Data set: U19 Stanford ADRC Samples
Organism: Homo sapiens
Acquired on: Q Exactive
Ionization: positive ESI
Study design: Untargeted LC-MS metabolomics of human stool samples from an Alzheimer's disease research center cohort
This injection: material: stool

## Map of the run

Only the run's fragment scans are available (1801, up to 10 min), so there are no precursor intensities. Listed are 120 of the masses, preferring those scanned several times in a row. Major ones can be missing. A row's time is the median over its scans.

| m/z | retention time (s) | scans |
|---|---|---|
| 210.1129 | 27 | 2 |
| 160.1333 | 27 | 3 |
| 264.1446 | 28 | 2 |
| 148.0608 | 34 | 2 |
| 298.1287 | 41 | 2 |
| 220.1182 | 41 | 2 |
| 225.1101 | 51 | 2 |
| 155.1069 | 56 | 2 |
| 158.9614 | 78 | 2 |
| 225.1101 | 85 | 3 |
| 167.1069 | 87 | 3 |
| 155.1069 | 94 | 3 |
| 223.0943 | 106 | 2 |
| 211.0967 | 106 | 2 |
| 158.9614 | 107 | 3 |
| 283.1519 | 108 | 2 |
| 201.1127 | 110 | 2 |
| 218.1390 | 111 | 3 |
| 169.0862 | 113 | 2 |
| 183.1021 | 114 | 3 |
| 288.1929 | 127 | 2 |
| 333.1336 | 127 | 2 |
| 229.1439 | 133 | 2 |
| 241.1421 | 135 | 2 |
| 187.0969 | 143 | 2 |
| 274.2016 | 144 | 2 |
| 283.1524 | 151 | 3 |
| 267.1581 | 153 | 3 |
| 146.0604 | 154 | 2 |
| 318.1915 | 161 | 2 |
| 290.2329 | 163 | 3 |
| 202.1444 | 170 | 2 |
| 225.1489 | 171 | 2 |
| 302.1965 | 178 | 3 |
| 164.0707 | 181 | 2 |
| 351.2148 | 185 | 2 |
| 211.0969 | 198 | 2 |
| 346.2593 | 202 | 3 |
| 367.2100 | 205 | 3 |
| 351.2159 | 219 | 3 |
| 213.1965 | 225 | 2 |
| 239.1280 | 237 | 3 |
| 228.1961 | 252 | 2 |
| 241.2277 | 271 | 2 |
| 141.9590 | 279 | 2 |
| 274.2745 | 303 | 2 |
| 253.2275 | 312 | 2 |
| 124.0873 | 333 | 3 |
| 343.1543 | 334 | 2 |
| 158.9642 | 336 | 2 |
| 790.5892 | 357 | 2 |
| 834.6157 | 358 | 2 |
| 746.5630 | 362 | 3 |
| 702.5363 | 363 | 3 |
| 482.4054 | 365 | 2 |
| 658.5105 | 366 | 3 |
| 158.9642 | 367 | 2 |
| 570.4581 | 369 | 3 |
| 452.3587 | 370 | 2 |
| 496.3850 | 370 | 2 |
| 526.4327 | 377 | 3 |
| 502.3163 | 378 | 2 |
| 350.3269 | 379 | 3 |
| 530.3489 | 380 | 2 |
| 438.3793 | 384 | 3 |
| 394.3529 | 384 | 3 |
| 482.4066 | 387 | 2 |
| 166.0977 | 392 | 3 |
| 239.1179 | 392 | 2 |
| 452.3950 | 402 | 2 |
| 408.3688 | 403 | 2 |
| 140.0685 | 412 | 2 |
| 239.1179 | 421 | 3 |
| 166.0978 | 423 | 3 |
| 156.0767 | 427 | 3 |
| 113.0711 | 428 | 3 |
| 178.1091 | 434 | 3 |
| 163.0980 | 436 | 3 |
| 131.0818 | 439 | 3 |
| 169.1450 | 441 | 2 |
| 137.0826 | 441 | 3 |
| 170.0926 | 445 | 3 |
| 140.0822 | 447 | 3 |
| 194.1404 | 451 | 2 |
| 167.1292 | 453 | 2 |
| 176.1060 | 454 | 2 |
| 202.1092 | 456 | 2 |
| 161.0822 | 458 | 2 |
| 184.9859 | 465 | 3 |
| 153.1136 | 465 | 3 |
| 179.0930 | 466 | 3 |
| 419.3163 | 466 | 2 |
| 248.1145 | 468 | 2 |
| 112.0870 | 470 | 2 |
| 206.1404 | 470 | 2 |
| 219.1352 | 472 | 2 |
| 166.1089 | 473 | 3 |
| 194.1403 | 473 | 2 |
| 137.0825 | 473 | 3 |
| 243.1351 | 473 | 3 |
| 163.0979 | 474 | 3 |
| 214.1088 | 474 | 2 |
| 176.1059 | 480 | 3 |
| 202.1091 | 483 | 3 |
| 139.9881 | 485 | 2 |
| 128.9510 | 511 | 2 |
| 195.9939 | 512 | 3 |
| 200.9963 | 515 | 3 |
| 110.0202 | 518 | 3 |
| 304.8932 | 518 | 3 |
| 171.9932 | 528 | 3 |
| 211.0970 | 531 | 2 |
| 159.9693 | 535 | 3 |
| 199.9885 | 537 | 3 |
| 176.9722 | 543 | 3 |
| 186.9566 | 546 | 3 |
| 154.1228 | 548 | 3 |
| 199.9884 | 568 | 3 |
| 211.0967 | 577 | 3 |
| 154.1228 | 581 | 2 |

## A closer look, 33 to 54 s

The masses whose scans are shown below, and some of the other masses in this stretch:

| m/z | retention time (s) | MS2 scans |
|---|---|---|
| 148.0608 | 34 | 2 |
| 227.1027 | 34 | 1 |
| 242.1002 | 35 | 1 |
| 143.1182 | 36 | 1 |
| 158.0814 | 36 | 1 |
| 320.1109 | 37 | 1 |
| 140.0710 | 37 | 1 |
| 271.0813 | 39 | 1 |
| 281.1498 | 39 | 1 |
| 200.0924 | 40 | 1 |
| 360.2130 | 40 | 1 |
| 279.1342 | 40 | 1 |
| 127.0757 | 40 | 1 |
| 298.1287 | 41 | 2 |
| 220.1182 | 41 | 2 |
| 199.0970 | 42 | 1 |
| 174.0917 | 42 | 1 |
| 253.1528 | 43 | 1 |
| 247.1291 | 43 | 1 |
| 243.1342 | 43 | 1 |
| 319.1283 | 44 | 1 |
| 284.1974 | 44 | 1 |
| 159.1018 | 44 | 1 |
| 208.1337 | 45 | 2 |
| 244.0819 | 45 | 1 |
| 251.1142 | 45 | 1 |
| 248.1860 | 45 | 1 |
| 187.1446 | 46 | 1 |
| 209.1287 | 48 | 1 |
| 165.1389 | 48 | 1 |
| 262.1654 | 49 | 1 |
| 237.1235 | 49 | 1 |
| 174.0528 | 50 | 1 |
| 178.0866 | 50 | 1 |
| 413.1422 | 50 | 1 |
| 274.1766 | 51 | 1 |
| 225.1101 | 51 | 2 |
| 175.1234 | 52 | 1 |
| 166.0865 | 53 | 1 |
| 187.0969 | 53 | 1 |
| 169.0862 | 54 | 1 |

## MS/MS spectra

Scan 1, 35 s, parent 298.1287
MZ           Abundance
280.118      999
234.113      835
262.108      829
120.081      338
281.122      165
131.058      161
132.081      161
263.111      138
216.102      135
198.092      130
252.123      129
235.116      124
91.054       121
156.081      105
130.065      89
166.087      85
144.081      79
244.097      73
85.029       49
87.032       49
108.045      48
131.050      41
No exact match. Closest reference: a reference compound, O=CC(NC(Cc1ccccc1)C(=O)O)C(O)C(O)C(O)CO ([M+H]+ 328.1391), shifted by -30.0106 (-CH2O). Formula C14H19NO6, [M+H]+. The scaffold is a hypothesis.
Annotated peaks:
m/z 280.118 C14H18NO5+ loss of H2O
m/z 262.108 C14H16NO4+ loss of 2 H2O
m/z 252.123 C13H18NO4+ loss of CH2O2
m/z 244.097 C14H14NO3+ loss of 3 H2O
m/z 234.113 C13H16NO3+ loss of CH2O2 + H2O
m/z 216.102 C13H14NO2+
m/z 198.092 C13H12NO+
m/z 166.087 C9H12NO2+ loss of C5H8O4
m/z 156.081 C11H10N+
m/z 144.081 C10H10N+ loss of C4H10O6
m/z 132.081 C9H10N+ loss of C5H10O6
m/z 131.050 C9H7O+ loss of C5H13NO5
m/z 130.065 C9H8N+ loss of C5H12O6
m/z 120.081 C8H10N+ loss of C6H10O6
m/z 91.054 C7H7+
m/z 85.029 C4H5O2+

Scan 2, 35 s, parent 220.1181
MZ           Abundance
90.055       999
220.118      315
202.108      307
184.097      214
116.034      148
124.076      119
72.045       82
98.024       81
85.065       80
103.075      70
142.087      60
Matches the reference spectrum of pantothenic acid. Formula C9H17NO5, ion [M+H]+, structure CC(C)(CO)C(O)C(=O)NCCC(=O)O. Belongs to Organic oxygen compounds / Organooxygen compounds.
Annotated peaks:
m/z 220.118 C9H18NO5+ (precursor)
m/z 202.108 C9H16NO4+ loss of H2O
m/z 184.097 C9H14NO3+ loss of 2 H2O
m/z 142.087 C7H12NO2+ loss of C2H6O3
m/z 124.076 C7H10NO+
m/z 116.034 C4H6NO3+ (piece *C(=O)NCCC(=O)O)
m/z 103.075 C5H11O2+ (piece *C(O)C(C)(C)CO)
m/z 98.024 C4H4NO2+
m/z 90.055 C3H8NO2+ loss of C6H10O3
m/z 85.065 C5H9O+ loss of C4H9NO4
m/z 72.045 C3H6NO+ loss of C6H12O4

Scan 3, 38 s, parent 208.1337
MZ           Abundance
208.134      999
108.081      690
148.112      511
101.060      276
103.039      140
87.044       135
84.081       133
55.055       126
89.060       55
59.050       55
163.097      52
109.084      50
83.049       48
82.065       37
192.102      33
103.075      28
The ion is C12H18NO2+. Confidence 1.00.
Annotated peaks:
m/z 208.134 C12H18NO2+ (precursor)
m/z 192.102 C11H14NO2+ loss of CH4
m/z 148.112 C10H14N+ loss of C2H4O2
m/z 108.081 C7H10N+ loss of C5H8O2
m/z 103.075 C5H11O2+ loss of C7H7N
m/z 101.060 C5H9O2+ loss of C7H9N
m/z 87.044 C4H7O2+ loss of C8H11N
m/z 84.081 C5H10N+ loss of C7H8O2
m/z 83.049 C5H7O+ loss of C7H11NO
m/z 82.065 C5H8N+ loss of C7H10O2
m/z 59.050 C3H7O+ loss of C9H11NO
m/z 55.055 C4H7+ loss of C8H11NO2

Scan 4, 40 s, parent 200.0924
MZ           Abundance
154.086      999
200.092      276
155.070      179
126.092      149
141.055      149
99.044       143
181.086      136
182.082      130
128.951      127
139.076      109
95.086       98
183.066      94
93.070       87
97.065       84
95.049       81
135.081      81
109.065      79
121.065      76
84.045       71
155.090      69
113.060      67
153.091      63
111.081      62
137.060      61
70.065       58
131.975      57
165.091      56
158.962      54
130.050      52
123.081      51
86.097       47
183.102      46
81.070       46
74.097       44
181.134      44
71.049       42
The ion is C9H14NO4+. Confidence 0.99.
Annotated peaks:
m/z 200.092 C9H14NO4+ (precursor)
m/z 183.066 C9H11O4+ loss of NH3
m/z 182.082 C9H12NO3+ loss of H2O
m/z 155.070 C8H11O3+ loss of CH3NO
m/z 154.086 C8H12NO2+ loss of CH2O2
m/z 141.055 C7H9O3+ loss of C2H5NO
m/z 139.076 C8H11O2+ loss of CH3NO2
m/z 137.060 C8H9O2+ loss of CH5NO2
m/z 130.050 C5H8NO3+ loss of C4H6O
m/z 126.092 C7H12NO+ loss of C2H2O3
m/z 123.081 C8H11O+ loss of CH3NO3
m/z 121.065 C8H9O+ loss of CH5NO3
m/z 113.060 C6H9O2+ loss of C3H5NO2
m/z 111.081 C7H11O+ loss of C2H3NO3
m/z 109.065 C7H9O+ loss of C2H5NO3
m/z 99.044 C5H7O2+ loss of C4H7NO2
m/z 97.065 C6H9O+ loss of C3H5NO3
m/z 95.086 C7H11+ loss of C2H3NO4
m/z 95.049 C6H7O+ loss of C3H7NO3
m/z 93.070 C7H9+ loss of C2H5NO4
m/z 86.097 C5H12N+ loss of C4H2O4
m/z 84.045 C4H6NO+ loss of C5H8O3
m/z 81.070 C6H9+ loss of C3H5NO4
m/z 71.049 C4H7O+ loss of C5H7NO3
m/z 70.065 C4H8N+ loss of C5H6O4

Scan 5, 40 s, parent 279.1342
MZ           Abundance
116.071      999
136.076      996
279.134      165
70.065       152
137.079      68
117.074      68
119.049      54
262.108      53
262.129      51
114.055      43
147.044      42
Neutral formula C14H18N2O4 ([M+H]+); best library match tyrosyl-proline, SMILES NC(Cc1ccc(O)cc1)C(=O)N1CCCC1C(=O)O. Belongs to Carboxylic acids and derivatives.
Annotated peaks:
m/z 279.134 C14H19N2O4+ (precursor)
m/z 262.108 C14H16NO4+ loss of NH3
m/z 147.044 C9H7O2+ loss of C5H12N2O2
m/z 136.076 C8H10NO+ tyrosine immonium
m/z 119.049 C8H7O+ loss of C6H12N2O3
m/z 116.071 C5H10NO2+ (piece *N1CCCC1C(=O)O)
m/z 114.055 C5H8NO2+ (piece *N1CCCC1C(=O)O)
m/z 70.065 C4H8N+ pyrrolinium (proline/pyrrolidine immonium)

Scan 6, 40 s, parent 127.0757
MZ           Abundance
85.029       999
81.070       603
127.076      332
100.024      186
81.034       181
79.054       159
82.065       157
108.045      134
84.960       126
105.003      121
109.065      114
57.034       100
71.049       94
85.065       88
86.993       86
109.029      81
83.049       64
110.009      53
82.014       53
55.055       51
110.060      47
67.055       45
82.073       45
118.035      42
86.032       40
The ion is C7H11O2+. Confidence 1.00.
Annotated peaks:
m/z 127.076 C7H11O2+ (precursor)
m/z 109.065 C7H9O+ loss of H2O
m/z 85.065 C5H9O+ loss of C2H2O
m/z 85.029 C4H5O2+ loss of C3H6
m/z 83.049 C5H7O+ loss of C2H4O
m/z 81.070 C6H9+ loss of CH2O2
m/z 81.034 C5H5O+ loss of C2H6O
m/z 79.054 C6H7+ loss of CH4O2
m/z 71.049 C4H7O+ loss of C3H4O
m/z 67.055 C5H7+ loss of C2H4O2
m/z 57.034 C3H5O+ loss of C4H6O
m/z 55.055 C4H7+ loss of C3H4O2

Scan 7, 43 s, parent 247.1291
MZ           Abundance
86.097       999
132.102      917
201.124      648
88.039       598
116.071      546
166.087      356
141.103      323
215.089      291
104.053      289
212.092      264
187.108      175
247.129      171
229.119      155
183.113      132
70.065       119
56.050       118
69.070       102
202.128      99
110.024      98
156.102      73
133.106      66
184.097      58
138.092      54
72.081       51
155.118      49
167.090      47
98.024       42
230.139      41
The ion is C10H19N2O5+. Confidence 1.00. Likely class: Carboxylic acids and derivatives.
Annotated peaks:
m/z 247.129 C10H19N2O5+ (precursor)
m/z 229.119 C10H17N2O4+ loss of H2O
m/z 212.092 C10H14NO4+ loss of H2O + NH3
m/z 201.124 C9H17N2O3+ loss of CH2O2
m/z 187.108 C8H15N2O3+ loss of C2H4O2
m/z 184.097 C9H14NO3+ loss of CH5NO2
m/z 183.113 C9H15N2O2+ loss of CH2O2 + H2O
m/z 166.087 C9H12NO2+
m/z 156.102 C8H14NO2+ loss of C2H5NO3
m/z 155.118 C8H15N2O+ loss of C2H4O4
m/z 141.103 C7H13N2O+ loss of C3H6O4
m/z 138.092 C8H12NO+ loss of C2H7NO4
m/z 132.102 C6H14NO2+ loss of C4H5NO3
m/z 116.071 C5H10NO2+ loss of C5H9NO3
m/z 110.024 C5H4NO2+
m/z 98.024 C4H4NO2+ loss of C6H15NO3
m/z 88.039 C3H6NO2+ loss of C7H13NO3
m/z 86.097 C5H12N+ loss of C5H7NO5
m/z 72.081 C4H10N+ loss of C6H9NO5
m/z 70.065 C4H8N+ loss of C6H11NO5
m/z 69.070 C5H9+ loss of C5H10N2O5
m/z 56.050 C3H6N+ loss of C7H13NO5

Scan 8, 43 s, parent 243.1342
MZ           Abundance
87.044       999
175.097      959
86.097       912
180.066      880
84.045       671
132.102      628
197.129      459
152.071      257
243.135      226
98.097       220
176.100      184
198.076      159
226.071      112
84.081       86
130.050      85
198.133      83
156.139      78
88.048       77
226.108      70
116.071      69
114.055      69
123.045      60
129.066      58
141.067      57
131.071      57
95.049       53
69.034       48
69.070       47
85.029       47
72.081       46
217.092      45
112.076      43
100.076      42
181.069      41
The ion is C11H19N2O4+. Confidence 1.00.
Annotated peaks:
m/z 243.135 C11H19N2O4+ (precursor)
m/z 226.108 C11H16NO4+ loss of NH3
m/z 198.076 C9H12NO4+ loss of C2H7N
m/z 197.129 C10H17N2O2+ loss of CH2O2
m/z 180.066 C9H10NO3+
m/z 175.097 C8H15O4+ loss of C3H4N2
m/z 156.139 C9H18NO+ loss of C2HNO3
m/z 152.071 C8H10NO2+ loss of C3H9NO2
m/z 141.067 C6H9N2O2+ loss of C5H10O2
m/z 132.102 C6H14NO2+ loss of C5H5NO2
m/z 131.071 C6H11O3+ loss of C5H8N2O
m/z 130.050 C5H8NO3+ loss of C6H11NO
m/z 129.066 C5H9N2O2+ loss of C6H10O2
m/z 123.045 C7H7O2+ loss of C4H12N2O2
m/z 116.071 C5H10NO2+ loss of C6H9NO2
m/z 114.055 C5H8NO2+ loss of C6H11NO2
m/z 112.076 C6H10NO+ loss of C5H9NO3
m/z 100.076 C5H10NO+ loss of C6H9NO3
m/z 98.097 C6H12N+ loss of C5H7NO4
m/z 95.049 C6H7O+ loss of C5H12N2O3
m/z 87.044 C4H7O2+ loss of C7H12N2O2
m/z 86.097 C5H12N+ loss of C6H7NO4
m/z 85.029 C4H5O2+ loss of C7H14N2O2
m/z 84.081 C5H10N+ loss of C6H9NO4
m/z 84.045 C4H6NO+ loss of C7H13NO3
m/z 72.081 C4H10N+ loss of C7H9NO4
m/z 69.070 C5H9+ loss of C6H10N2O4
m/z 69.034 C4H5O+ loss of C7H14N2O3

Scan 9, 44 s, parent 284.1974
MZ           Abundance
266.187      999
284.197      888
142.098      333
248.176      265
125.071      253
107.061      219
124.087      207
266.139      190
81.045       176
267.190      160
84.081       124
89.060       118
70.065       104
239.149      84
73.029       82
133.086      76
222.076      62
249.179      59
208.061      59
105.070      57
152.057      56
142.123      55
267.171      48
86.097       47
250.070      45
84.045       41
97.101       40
C14H26N3O3+; most likely C14H25N3O3 as [M+H]+. No structure assigned. Confidence 0.88.
Annotated peaks:
m/z 284.197 C14H26N3O3+ (precursor)
m/z 267.171 C14H23N2O3+ loss of NH3
m/z 266.187 C14H24N3O2+ loss of H2O
m/z 248.176 C14H22N3O+ loss of 2 H2O
m/z 142.123 C8H16NO+ loss of C6H10N2O2
m/z 142.098 C6H12N3O+ loss of C8H14O2
m/z 125.071 C6H9N2O+ loss of C8H17NO2
m/z 124.087 C6H10N3+ loss of C8H16O3
m/z 107.061 C6H7N2+ loss of C8H19NO3
m/z 105.070 C8H9+ loss of C6H17N3O3
m/z 97.101 C7H13+ loss of C7H13N3O3
m/z 86.097 C5H12N+ loss of C9H14N2O3
m/z 84.081 C5H10N+
m/z 84.045 C4H6NO+
m/z 81.045 C4H5N2+
m/z 73.029 C3H5O2+
m/z 70.065 C4H8N+
Ranked candidates for C14H25N3O3 [M+H]+:
CCCCCC(O)CC(=O)NC(CO)Cc1cnc[nH]1 (in silico) 0.06
O=C(CCCCCCCO)NC(CO)Cc1cnc[nH]1 (in silico) 0.03
CCC(O)CCCCC(=O)NC(CO)Cc1cnc[nH]1 (in silico) 0.03
something else 0.88

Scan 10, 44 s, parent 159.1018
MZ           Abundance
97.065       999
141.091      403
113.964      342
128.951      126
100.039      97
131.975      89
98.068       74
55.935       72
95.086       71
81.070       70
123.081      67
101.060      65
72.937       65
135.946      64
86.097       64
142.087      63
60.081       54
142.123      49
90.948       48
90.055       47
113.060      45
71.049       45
C8H15O3+; most likely C8H14O3 as [M+H]+. No structure assigned. Confidence 0.97.
Annotated peaks:
m/z 141.091 C8H13O2+ loss of H2O
m/z 123.081 C8H11O+ loss of 2 H2O
m/z 113.060 C6H9O2+ loss of C2H6O
m/z 101.060 C5H9O2+ loss of C3H6O
m/z 97.065 C6H9O+ loss of C2H6O2
m/z 95.086 C7H11+ loss of CH2O2 + H2O
m/z 81.070 C6H9+ loss of C2H6O3
m/z 71.049 C4H7O+ loss of C4H8O2

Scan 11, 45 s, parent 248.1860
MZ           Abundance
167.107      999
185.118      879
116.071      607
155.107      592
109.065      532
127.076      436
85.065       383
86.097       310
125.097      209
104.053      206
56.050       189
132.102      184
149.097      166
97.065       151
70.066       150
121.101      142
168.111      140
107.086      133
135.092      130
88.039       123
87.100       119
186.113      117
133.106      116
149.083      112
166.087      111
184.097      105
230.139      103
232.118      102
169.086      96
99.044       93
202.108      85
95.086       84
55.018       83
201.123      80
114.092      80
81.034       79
The ion is C12H26NO4+. Confidence 0.94.
Annotated peaks:
m/z 186.113 C9H16NO3+
m/z 185.118 C10H17O3+
m/z 167.107 C10H15O2+
m/z 155.107 C9H15O2+
m/z 149.097 C10H13O+
m/z 127.076 C7H11O2+
m/z 125.097 C8H13O+
m/z 121.101 C9H13+
m/z 109.065 C7H9O+
m/z 107.086 C8H11+
m/z 99.044 C5H7O2+
m/z 97.065 C6H9O+
m/z 95.086 C7H11+
m/z 85.065 C5H9O+ loss of C7H17NO3
m/z 81.034 C5H5O+
m/z 55.018 C3H3O+

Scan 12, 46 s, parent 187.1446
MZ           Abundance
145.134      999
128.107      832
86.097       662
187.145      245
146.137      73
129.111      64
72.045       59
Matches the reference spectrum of N-(5-acetamidopentyl)acetamide. Formula C9H18N2O2, ion [M+H]+, structure CC(=O)NCCCCCNC(C)=O.
Annotated peaks:
m/z 187.145 C9H19N2O2+ (precursor)
m/z 145.134 C7H17N2O+ loss of C2H2O
m/z 128.107 C7H14NO+ (piece *CCCCCNC(C)=O)
m/z 86.097 C5H12N+ loss of C4H7NO2
m/z 72.045 C3H6NO+ loss of C6H13NO

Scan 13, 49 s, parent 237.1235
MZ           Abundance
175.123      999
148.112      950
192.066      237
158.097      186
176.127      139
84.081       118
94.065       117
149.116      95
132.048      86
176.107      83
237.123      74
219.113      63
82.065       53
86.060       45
The ion is C12H17N2O3+. Confidence 1.00.
Annotated peaks:
m/z 237.123 C12H17N2O3+ (precursor)
m/z 219.113 C12H15N2O2+ loss of H2O
m/z 192.066 C10H10NO3+ loss of C2H7N
m/z 176.107 C11H14NO+ loss of CH3NO2
m/z 175.123 C11H15N2+ loss of CH2O3
m/z 158.097 C11H12N+ loss of CH5NO3
m/z 148.112 C10H14N+ loss of C2H3NO3
m/z 94.065 C6H8N+ loss of C6H9NO3
m/z 86.060 C4H8NO+ loss of C8H9NO2
m/z 84.081 C5H10N+ loss of C7H7NO3
m/z 82.065 C5H8N+ loss of C7H9NO3
Ranked candidates for C12H18N2O4 [M+H-H2O]+:
pyrraline, NC(CCCCn1c(C=O)ccc1CO)C(=O)O 0.25
something else 0.75

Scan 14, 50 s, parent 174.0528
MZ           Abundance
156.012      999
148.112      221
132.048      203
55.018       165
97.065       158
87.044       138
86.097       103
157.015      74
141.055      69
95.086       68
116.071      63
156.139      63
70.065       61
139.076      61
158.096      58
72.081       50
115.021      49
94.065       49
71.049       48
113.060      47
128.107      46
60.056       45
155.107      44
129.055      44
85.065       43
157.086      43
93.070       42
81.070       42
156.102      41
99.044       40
The ion is C8H9NNaO2+. This ion alone may not settle the call.

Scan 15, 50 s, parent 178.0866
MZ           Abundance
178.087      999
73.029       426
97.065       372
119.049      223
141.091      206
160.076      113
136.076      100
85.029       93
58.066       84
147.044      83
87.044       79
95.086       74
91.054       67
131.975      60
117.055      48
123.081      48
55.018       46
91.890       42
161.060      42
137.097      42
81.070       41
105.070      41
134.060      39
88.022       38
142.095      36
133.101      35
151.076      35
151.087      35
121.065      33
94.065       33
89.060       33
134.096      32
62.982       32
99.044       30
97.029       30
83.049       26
The ion is C10H12NO2+. Confidence 0.99.
Annotated peaks:
m/z 178.087 C10H12NO2+ (precursor)
m/z 161.060 C10H9O2+ loss of NH3
m/z 160.076 C10H10NO+ loss of H2O
m/z 151.076 C9H11O2+ loss of HCN
m/z 147.044 C9H7O2+ loss of CH5N
m/z 136.076 C8H10NO+ loss of C2H2O
m/z 134.096 C9H12N+ loss of CO2
m/z 134.060 C8H8NO+ loss of C2H4O
m/z 123.081 C8H11O+ loss of C2HNO
m/z 121.065 C8H9O+ loss of C2H3NO
m/z 119.049 C8H7O+ loss of C2H5NO
m/z 105.070 C8H9+ loss of C2H3NO2
m/z 99.044 C5H7O2+ loss of C5H5N
m/z 97.065 C6H9O+ loss of C4H3NO
m/z 97.029 C5H5O2+ loss of C5H7N
m/z 95.086 C7H11+ loss of C3HNO2
m/z 94.065 C6H8N+ loss of C4H4O2
m/z 91.054 C7H7+ loss of C3H5NO2
m/z 87.044 C4H7O2+ loss of C6H5N
m/z 85.029 C4H5O2+ loss of C6H7N
m/z 83.049 C5H7O+ loss of C5H5NO
m/z 81.070 C6H9+ loss of C4H3NO2
m/z 73.029 C3H5O2+ loss of C7H7N
m/z 58.066 C3H8N+ loss of C7H4O2
m/z 55.018 C3H3O+ loss of C7H9NO

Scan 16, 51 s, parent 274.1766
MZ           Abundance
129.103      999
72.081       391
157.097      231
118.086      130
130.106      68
C12H24N3O4+; most likely C12H23N3O4 as [M+H]+. No structure assigned. Confidence 1.00.
Annotated peaks:
m/z 157.097 C7H13N2O2+ loss of C5H11NO2
m/z 129.103 C6H13N2O+ loss of C6H11NO3
m/z 118.086 C5H12NO2+ loss of C7H12N2O2
m/z 72.081 C4H10N+
Ranked candidates for C12H23N3O4 [M+H]+:
Gly-Val-Val, CC(C)C(NC(=O)C(NC(=O)CN)C(C)C)C(=O)O 0.45
Val-Gly-Val, CC(C)C(N)C(=O)NCC(=O)NC(C(=O)O)C(C)C 0.05
something else 0.50

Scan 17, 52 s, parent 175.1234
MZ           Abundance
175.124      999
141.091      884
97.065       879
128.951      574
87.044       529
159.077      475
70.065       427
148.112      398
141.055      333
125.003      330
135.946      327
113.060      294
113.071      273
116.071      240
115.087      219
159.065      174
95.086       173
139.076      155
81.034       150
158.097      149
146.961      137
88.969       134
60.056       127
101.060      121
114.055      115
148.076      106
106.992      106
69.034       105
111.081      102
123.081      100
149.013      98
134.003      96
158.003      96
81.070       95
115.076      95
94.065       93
Best ion formula, uncertain: C11H15N2+. This scan alone may not settle the call. Some main peaks are unassigned, so the spectrum may be mixed.

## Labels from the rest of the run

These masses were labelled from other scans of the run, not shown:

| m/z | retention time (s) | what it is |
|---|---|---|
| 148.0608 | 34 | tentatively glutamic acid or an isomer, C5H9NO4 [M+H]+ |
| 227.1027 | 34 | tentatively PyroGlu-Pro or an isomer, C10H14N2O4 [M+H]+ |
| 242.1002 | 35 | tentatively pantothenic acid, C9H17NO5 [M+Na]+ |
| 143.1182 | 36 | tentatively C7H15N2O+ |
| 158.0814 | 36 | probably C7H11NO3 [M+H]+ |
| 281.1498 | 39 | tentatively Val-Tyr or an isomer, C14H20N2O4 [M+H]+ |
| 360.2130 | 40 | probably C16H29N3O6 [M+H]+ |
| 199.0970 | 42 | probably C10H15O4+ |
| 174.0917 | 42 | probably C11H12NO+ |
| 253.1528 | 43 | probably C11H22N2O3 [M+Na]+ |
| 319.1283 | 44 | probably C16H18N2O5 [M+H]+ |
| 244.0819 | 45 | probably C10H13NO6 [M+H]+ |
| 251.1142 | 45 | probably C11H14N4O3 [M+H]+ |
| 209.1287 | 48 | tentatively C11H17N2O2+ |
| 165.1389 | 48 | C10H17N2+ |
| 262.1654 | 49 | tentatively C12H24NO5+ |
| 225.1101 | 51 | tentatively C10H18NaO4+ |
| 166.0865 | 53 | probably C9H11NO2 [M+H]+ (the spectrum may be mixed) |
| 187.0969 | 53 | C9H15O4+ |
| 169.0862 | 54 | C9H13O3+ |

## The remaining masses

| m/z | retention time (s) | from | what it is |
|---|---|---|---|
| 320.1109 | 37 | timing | probably [M+Na]+ of the molecule that gives 298.1287 (C14H19NO6) |
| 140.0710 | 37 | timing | probably [M+H-H2O]+ of the molecule that gives 158.0814 (C7H11NO3) |
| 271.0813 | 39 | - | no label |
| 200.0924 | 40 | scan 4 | C9H14NO4+ |
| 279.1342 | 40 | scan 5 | putatively tyrosyl-proline, C14H18N2O4 [M+H]+ |
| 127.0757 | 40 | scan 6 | C7H11O2+ |
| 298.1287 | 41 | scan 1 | probably C14H19NO6 [M+H]+ |
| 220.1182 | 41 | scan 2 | putatively pantothenic acid, C9H17NO5 [M+H]+ |
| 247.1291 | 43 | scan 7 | C10H19N2O5+ |
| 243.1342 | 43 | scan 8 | C11H19N2O4+ |
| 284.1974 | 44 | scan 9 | probably C14H25N3O3 [M+H]+ |
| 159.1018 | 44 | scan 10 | probably C8H14O3 [M+H]+ |
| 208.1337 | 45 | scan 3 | C12H18NO2+ |
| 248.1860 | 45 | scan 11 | C12H26NO4+ |
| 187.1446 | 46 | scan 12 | putatively N-(5-acetamidopentyl)acetamide, C9H18N2O2 [M+H]+ |
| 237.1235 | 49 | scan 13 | C12H17N2O3+ |
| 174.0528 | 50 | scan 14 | probably C8H9NNaO2+ |
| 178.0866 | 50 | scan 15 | C10H12NO2+ |
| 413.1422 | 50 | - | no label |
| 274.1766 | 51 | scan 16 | probably C12H23N3O4 [M+H]+ |
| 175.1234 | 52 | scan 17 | tentatively C11H15N2+ (the spectrum may be mixed) |

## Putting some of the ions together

- At 36 s, 2 masses probably come from one molecule, C7H11NO3: 158.0814 [M+H]+ and 140.0710 [M+H-H2O]+.
- At 41 s, 2 masses probably come from one molecule, C14H19NO6: 298.1287 [M+H]+ and 320.1109 [M+Na]+.